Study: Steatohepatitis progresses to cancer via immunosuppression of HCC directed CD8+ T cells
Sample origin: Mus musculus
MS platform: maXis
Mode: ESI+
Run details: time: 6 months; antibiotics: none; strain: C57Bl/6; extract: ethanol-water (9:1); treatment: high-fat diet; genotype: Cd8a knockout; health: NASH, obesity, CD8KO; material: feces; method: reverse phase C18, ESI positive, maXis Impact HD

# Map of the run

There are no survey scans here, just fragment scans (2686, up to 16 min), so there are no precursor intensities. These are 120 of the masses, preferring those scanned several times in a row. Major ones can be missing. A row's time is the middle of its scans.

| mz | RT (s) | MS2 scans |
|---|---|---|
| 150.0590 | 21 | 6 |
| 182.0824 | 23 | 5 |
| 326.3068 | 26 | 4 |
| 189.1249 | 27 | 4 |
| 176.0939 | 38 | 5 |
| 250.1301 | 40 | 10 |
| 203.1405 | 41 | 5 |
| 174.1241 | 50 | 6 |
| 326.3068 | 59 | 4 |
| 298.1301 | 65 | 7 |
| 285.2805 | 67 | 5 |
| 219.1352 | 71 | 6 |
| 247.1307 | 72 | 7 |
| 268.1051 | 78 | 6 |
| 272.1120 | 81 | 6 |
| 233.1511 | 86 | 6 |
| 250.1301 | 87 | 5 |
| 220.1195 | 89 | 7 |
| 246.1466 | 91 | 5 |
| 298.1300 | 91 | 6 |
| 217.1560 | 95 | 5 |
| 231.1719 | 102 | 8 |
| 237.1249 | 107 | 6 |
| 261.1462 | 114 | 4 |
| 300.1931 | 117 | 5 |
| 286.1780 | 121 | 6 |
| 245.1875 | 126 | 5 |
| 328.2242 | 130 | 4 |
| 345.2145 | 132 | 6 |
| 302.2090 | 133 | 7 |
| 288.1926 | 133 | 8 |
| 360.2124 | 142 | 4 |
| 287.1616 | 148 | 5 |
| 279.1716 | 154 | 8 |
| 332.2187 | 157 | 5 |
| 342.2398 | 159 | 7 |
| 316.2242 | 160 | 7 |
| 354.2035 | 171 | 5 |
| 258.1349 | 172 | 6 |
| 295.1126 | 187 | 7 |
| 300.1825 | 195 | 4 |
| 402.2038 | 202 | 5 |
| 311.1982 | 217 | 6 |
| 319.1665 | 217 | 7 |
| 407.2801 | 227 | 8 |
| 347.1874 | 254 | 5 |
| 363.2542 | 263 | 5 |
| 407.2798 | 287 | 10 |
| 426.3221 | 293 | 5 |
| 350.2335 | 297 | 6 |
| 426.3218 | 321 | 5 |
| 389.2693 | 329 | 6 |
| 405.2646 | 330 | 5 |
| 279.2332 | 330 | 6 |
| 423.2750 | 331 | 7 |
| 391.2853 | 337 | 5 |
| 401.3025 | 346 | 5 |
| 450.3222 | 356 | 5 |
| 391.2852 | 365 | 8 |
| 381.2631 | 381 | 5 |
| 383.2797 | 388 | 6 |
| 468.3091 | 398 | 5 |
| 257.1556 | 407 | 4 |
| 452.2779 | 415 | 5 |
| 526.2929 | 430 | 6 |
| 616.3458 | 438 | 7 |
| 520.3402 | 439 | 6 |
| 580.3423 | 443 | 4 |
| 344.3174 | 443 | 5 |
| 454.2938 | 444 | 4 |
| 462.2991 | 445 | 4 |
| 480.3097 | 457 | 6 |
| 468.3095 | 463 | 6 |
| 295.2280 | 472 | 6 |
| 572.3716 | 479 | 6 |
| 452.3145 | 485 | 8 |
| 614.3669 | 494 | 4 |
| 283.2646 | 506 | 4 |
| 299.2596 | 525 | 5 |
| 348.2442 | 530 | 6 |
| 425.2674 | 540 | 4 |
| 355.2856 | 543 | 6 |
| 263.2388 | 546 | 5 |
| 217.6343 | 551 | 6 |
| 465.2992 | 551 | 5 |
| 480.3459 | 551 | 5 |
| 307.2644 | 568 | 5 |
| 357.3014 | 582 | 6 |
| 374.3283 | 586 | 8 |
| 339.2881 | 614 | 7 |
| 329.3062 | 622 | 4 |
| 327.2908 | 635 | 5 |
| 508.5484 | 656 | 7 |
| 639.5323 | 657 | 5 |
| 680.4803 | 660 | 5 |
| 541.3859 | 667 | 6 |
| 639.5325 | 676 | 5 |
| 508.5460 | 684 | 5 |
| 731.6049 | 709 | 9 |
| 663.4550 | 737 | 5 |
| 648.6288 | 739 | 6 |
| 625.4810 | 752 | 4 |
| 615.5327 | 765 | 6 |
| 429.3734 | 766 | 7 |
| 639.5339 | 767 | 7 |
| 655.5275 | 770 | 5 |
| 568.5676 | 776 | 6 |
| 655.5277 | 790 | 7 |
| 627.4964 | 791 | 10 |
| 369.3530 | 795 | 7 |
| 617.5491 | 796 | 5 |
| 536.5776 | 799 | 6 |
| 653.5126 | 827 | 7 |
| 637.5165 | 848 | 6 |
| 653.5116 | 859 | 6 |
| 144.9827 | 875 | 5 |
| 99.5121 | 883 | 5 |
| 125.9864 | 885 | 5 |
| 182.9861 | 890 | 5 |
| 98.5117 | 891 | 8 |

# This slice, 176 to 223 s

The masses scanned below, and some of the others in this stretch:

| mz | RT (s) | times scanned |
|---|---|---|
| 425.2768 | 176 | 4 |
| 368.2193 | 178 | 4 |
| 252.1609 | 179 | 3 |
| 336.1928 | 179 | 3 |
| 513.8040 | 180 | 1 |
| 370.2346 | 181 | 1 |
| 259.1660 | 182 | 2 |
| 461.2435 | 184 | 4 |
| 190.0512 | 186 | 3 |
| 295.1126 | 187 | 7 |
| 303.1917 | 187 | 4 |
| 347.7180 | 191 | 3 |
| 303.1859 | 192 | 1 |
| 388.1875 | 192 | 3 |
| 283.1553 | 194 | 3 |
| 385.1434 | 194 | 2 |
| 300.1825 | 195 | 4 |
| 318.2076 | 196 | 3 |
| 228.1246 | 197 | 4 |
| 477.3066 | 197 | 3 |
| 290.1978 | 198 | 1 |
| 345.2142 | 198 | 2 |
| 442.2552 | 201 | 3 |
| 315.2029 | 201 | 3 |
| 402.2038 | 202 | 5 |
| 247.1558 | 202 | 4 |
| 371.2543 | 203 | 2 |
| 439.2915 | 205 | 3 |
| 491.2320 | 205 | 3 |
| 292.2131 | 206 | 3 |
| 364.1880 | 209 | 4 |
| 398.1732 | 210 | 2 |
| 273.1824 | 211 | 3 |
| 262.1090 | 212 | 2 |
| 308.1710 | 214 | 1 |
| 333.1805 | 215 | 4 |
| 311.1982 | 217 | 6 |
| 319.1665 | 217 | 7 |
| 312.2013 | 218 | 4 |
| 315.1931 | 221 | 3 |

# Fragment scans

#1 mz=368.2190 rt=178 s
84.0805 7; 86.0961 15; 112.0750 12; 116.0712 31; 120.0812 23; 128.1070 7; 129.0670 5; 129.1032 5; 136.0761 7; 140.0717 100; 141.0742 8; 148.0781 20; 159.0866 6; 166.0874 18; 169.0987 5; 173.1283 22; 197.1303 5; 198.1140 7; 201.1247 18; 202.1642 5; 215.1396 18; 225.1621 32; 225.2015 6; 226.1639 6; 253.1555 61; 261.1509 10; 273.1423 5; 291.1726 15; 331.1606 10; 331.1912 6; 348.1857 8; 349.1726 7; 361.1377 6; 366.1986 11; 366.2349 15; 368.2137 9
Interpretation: C18H30N3O5+; most likely C18H29N3O5 as [M+H]+. No structure assigned. Likely class: Polypeptides.
Possible structures for C18H29N3O5 [M+H]+ (probability):
  CCC(C)C(NC(=O)C1CCCN1C(C)=O)C(=O)N1CCCC1C(=O)O (in silico), p=0.09
  CC(=O)N1CCCC1C(=O)NC(CC(C)C)C(=O)N1CCCC1C(=O)O (in silico), p=0.08
  something else, p=0.83
Fragment ions:
  291.1726 C16H23N2O3+ (loss of C2H7NO2)
  261.1509 C16H21O3+
  253.1555 C13H21N2O3+
  225.1621 C12H21N2O2+
  215.1396 C10H19N2O3+
  201.1247 C9H17N2O3+
  198.1140 C10H16NO3+
  197.1303 C10H17N2O2+
  173.1283 C8H17N2O2+
  169.0987 C8H13N2O2+
  166.0874 C9H12NO2+
  140.0717 C7H10NO2+
  136.0761 C8H10NO+
  129.1032 C6H13N2O+
  129.0670 C5H9N2O2+
  128.1070 C7H14NO+
  120.0812 C8H10N+
  116.0712 C5H10NO2+
  112.0750 C6H10NO+
  86.0961 C5H12N+
  84.0805 C5H10N+

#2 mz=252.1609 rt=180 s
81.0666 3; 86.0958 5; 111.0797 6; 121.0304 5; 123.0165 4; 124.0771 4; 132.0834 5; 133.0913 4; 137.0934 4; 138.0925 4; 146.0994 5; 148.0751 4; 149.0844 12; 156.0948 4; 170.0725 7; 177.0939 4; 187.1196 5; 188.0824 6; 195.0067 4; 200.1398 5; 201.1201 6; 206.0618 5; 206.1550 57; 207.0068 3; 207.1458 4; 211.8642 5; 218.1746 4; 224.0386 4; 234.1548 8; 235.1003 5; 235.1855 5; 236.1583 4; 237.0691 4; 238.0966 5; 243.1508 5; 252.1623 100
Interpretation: C14H22NO3+; most likely C14H21NO3 as [M+H]+. No structure assigned.
Fragment ions:
  252.1623 C14H22NO3+ (precursor)
  206.1550 C13H20NO+ (loss of CH2O2)
  148.0751 C9H10NO+
  138.0925 C8H12NO+
  124.0771 C7H10NO+
  111.0797 C7H11O+
  86.0958 C5H12N+

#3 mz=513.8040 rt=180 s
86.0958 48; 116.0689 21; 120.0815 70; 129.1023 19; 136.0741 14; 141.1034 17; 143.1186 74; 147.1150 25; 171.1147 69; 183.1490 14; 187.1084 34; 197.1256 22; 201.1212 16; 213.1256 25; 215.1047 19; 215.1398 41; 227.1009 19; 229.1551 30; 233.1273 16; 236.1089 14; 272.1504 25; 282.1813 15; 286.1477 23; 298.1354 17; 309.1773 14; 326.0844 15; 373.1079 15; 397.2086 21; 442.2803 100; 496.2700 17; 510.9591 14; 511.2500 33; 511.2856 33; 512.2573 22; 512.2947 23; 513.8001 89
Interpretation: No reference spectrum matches. No formula scored well. Small ions: 141.1034 C7H13N2O+, 120.0815 C8H10N+, 86.0958 C5H12N+. Possible markers: 120.0815 (phenylalanine immonium), 86.0958 (leucine or isoleucine immonium).

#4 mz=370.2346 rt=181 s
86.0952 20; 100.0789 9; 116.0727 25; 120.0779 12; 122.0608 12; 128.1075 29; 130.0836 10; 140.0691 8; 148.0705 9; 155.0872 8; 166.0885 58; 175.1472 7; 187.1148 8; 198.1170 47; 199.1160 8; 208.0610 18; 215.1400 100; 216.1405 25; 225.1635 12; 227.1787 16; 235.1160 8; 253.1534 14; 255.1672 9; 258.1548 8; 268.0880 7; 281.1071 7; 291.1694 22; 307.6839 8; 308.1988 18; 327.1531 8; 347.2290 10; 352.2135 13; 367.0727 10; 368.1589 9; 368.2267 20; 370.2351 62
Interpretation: Best ion formula, uncertain: C18H32N3O5+.
Fragment ions:
  370.2351 C18H32N3O5+ (precursor)
  308.1988 C16H26N3O3+ (loss of C2H6O2)
  291.1694 C16H23N2O3+
  253.1534 C13H21N2O3+
  227.1787 C17H23+
  225.1635 C17H21+
  215.1400 C10H19N2O3+
  175.1472 C13H19+
  155.0872 C12H11+
  128.1075 C7H14NO+
  122.0608 C7H8NO+
  120.0779 C3H10N3O2+

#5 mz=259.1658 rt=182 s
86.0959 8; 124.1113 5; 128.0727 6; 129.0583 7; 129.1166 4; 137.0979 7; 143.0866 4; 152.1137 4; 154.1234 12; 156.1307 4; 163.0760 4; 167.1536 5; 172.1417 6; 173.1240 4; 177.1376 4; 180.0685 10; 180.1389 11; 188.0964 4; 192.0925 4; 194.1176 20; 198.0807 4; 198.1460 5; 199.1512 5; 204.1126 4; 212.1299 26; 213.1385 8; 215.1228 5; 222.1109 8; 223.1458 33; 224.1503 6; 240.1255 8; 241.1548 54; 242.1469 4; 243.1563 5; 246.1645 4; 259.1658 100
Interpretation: C12H23N2O4+; most likely C12H22N2O4 as [M+H]+. No structure assigned.
Fragment ions:
  259.1658 C12H23N2O4+ (precursor)
  241.1548 C12H21N2O3+ (loss of H2O)
  223.1458 C12H19N2O2+ (loss of 2 H2O)
  212.1299 C11H18NO3+ (loss of CH5NO)
  194.1176 C11H16NO2+
  180.1389 C11H18NO+ (loss of CH5NO3)
  177.1376 C11H17N2+
  167.1536 C10H19N2+ (loss of C2H4O4)
  163.0760 C10H11O2+
  154.1234 C9H16NO+
  143.0866 C11H11+
  124.1113 C8H14N+
  86.0959 C5H12N+

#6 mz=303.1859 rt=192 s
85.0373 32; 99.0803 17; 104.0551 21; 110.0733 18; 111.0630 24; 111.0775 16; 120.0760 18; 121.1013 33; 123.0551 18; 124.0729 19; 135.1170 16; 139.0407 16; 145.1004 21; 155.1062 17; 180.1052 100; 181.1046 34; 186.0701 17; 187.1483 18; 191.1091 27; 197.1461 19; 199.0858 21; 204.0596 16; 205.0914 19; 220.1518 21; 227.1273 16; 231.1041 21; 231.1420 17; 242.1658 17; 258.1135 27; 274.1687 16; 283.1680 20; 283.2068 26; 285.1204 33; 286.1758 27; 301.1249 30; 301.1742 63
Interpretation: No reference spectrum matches. No formula scored well. Small ions: 135.1170 C10H15+, 121.1013 C9H13+.

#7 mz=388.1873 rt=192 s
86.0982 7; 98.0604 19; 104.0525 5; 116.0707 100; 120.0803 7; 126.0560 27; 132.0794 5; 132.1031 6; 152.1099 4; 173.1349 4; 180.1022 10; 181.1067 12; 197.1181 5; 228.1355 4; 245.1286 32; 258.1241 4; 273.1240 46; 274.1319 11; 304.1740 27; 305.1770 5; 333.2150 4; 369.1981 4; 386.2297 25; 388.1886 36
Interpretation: C20H26N3O5+; most likely C20H25N3O5 as [M+H]+. No structure assigned.
Possible structures for C20H25N3O5 [M+H]+ (probability):
  O=CN1CCCC1C(=O)NC(Cc1ccccc1)C(=O)N1CCCC1C(=O)O (in silico), p=0.20
  something else, p=0.80
Fragment ions:
  388.1886 C20H26N3O5+ (precursor)
  273.1240 C15H17N2O3+
  258.1241 C14H16N3O2+
  245.1286 C14H17N2O2+
  228.1355 C10H18N3O3+
  197.1181 C11H17O3+
  181.1067 C7H17O5+
  180.1022 C10H14NO2+
  132.1031 C6H14NO2+
  126.0560 C6H8NO2+
  120.0803 C8H10N+
  116.0707 C5H10NO2+
  98.0604 C5H8NO+

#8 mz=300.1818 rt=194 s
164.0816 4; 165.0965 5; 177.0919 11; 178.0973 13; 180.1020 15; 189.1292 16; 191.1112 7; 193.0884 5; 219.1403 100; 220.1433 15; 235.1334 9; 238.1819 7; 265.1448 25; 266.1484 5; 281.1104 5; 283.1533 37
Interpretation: C15H26NO5+; most likely C15H22O5 as [M+NH4]+. No structure assigned.
Fragment ions:
  283.1533 C15H23O5+ (loss of NH3)
  265.1448 C15H21O4+ (loss of H2O + NH3)
  238.1819 C14H24NO2+ (loss of CH2O3)
  235.1334 C14H19O3+
  219.1403 C14H19O2+
  189.1292 C13H17O+
  180.1020 C10H14NO2+

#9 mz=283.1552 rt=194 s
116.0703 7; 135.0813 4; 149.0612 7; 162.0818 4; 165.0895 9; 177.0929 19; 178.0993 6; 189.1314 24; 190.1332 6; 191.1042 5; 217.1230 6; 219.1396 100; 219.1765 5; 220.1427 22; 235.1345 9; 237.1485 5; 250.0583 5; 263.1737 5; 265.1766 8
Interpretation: Elutes with scan 8, and together they fit one molecule, C15H22O5, as [M+NH4]+ there and [M+H]+ here. So this ion is probably C15H23O5+.
Fragment ions:
  237.1485 C14H21O3+ (loss of CH2O2)
  235.1345 C14H19O3+ (loss of CH4O2)
  219.1396 C14H19O2+ (loss of CH2O2 + H2O)
  217.1230 C14H17O2+
  177.0929 C11H13O2+
  149.0612 C9H9O2+
  135.0813 C9H11O+

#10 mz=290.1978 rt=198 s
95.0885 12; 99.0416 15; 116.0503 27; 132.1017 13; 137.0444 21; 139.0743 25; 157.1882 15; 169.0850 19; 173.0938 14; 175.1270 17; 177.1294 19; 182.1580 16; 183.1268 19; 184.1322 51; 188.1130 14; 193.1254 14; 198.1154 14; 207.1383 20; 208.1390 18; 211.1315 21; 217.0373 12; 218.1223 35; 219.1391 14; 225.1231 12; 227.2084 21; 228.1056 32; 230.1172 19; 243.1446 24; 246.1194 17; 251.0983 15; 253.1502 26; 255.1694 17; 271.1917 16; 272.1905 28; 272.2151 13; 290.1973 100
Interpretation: Ion formula C14H28NO5+; adduct and structure open. This scan alone may not settle the call. Some main peaks are unassigned, so the spectrum may be mixed.

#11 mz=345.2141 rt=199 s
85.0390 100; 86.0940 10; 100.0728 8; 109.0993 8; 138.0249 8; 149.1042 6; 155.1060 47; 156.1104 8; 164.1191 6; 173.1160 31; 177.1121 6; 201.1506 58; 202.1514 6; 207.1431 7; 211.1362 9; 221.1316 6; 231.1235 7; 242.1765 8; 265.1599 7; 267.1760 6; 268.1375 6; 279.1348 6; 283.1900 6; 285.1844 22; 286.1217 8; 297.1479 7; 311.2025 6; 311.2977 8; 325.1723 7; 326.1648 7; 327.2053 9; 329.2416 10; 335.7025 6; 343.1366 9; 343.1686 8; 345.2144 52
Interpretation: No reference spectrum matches. Formula candidates: C15H29N4O5+, score 0.12. Small ions: 85.0390 C3H5N2O+.

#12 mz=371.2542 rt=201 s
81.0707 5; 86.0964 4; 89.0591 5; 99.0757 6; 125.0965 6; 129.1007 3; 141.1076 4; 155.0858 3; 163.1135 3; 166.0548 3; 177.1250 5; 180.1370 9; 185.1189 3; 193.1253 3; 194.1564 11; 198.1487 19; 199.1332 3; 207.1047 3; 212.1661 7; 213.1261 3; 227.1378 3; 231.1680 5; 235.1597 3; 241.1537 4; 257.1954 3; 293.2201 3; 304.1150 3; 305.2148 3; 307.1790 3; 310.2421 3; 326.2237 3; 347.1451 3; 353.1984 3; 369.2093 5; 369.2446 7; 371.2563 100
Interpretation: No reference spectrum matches. No formula scored well. Small ions: 155.0858 C12H11+, 89.0591 C4H9O2+, 86.0964 C5H12N+, 81.0707 C6H9+. Possible markers: 89.0591 (polyethylene glycol unit), 86.0964 (leucine or isoleucine immonium).

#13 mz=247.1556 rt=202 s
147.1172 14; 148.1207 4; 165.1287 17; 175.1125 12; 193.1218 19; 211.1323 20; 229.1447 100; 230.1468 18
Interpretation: C12H23O5+; most likely C12H22O5 as [M+H]+. No structure assigned.
Fragment ions:
  229.1447 C12H21O4+ (loss of H2O)
  211.1323 C12H19O3+ (loss of 2 H2O)
  193.1218 C12H17O2+ (loss of 3 H2O)
  175.1125 C12H15O+
  165.1287 C11H17O+
  147.1172 C11H15+

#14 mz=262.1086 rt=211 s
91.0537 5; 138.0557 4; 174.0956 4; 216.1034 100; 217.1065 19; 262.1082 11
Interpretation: C14H16NO4+; most likely C14H15NO4 as [M+H]+. No structure assigned.
Fragment ions:
  262.1082 C14H16NO4+ (precursor)
  216.1034 C13H14NO2+ (loss of CH2O2)
  138.0557 C7H8NO2+
  91.0537 C7H7+

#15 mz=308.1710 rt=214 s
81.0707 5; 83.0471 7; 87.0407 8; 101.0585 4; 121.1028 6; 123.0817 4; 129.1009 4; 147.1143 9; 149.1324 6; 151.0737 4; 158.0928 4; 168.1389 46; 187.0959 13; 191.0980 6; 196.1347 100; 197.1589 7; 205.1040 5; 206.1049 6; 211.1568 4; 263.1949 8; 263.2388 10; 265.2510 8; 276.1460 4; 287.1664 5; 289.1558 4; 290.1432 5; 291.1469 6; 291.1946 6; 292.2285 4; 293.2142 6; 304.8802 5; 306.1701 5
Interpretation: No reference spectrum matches. Formula candidates: C13H26NO7+, score 0.59; C17H26NO2S+, score 0.09. If right, neutral C13H22O7, [M+NH4]+. If C13H26NO7+: assigned product ions: 291.1469 C13H23O7+, 276.1460 C12H22NO6+, 196.1347 C11H18NO2+, 187.0959 C9H15O4+, 168.1389 C10H18NO+, 149.1324 C11H17+, 123.0817 C8H11O+, 121.1028 C9H13+, 81.0707 C6H9+.

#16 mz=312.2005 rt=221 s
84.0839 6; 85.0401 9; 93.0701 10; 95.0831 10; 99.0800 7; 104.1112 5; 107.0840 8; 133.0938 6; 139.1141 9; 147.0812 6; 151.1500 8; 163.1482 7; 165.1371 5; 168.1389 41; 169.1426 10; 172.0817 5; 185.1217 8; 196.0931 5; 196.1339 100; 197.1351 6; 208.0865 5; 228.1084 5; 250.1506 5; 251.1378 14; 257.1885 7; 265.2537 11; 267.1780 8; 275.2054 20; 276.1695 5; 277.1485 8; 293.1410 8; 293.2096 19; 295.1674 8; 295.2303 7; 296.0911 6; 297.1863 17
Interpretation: Best ion formula, uncertain: C16H27N2O4+. The selected precursor is its M+1 isotope peak.

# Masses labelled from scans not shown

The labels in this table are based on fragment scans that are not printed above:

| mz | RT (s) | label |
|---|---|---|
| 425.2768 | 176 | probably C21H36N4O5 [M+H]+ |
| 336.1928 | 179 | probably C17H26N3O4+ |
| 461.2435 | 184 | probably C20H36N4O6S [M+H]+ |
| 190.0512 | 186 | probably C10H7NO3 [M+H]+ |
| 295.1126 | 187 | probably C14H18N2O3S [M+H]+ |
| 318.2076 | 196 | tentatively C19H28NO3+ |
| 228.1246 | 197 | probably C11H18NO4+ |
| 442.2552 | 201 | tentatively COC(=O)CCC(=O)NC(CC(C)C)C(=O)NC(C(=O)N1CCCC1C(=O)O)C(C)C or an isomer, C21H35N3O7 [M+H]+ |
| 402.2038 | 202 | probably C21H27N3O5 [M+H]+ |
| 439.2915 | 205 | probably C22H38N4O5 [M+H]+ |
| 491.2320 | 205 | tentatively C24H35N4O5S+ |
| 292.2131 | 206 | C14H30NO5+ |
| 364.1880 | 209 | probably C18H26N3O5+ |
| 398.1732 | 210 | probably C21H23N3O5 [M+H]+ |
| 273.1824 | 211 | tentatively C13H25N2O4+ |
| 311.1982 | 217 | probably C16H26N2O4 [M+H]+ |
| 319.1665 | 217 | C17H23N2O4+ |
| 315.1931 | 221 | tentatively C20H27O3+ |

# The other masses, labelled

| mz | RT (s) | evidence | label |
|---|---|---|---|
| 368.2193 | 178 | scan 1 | probably C18H29N3O5 [M+H]+ |
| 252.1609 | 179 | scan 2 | probably C14H21NO3 [M+H]+ |
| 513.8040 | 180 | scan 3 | no label |
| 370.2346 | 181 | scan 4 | tentatively C18H32N3O5+ |
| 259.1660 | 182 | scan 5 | probably C12H22N2O4 [M+H]+ |
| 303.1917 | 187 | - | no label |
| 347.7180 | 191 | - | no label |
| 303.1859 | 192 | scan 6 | no label |
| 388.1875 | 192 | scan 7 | probably C20H25N3O5 [M+H]+ |
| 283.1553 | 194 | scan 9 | probably C15H22O5 [M+H]+ |
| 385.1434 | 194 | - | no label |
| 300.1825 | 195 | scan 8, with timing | probably [M+NH4]+ of the molecule that gives 283.1553 (C15H22O5) |
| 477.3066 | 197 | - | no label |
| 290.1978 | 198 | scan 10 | probably C14H28NO5+ (the spectrum may be mixed) |
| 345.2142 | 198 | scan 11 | no label |
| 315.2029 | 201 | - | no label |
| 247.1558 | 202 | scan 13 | probably C12H22O5 [M+H]+ |
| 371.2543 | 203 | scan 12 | no label |
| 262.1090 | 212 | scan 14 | probably C14H15NO4 [M+H]+ |
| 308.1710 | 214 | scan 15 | no label |
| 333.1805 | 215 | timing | probably [M+Na]+ of the molecule that gives 311.1982 (C16H26N2O4) |
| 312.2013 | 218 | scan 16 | perhaps an isotope peak of C16H27N2O4+ |

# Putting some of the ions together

- At 194 s, 2 masses probably come from one molecule, C15H22O5: 283.1553 [M+H]+ and 300.1825 [M+NH4]+.
- At 217 s, 2 masses probably come from one molecule, C16H26N2O4: 311.1982 [M+H]+ and 333.1805 [M+Na]+.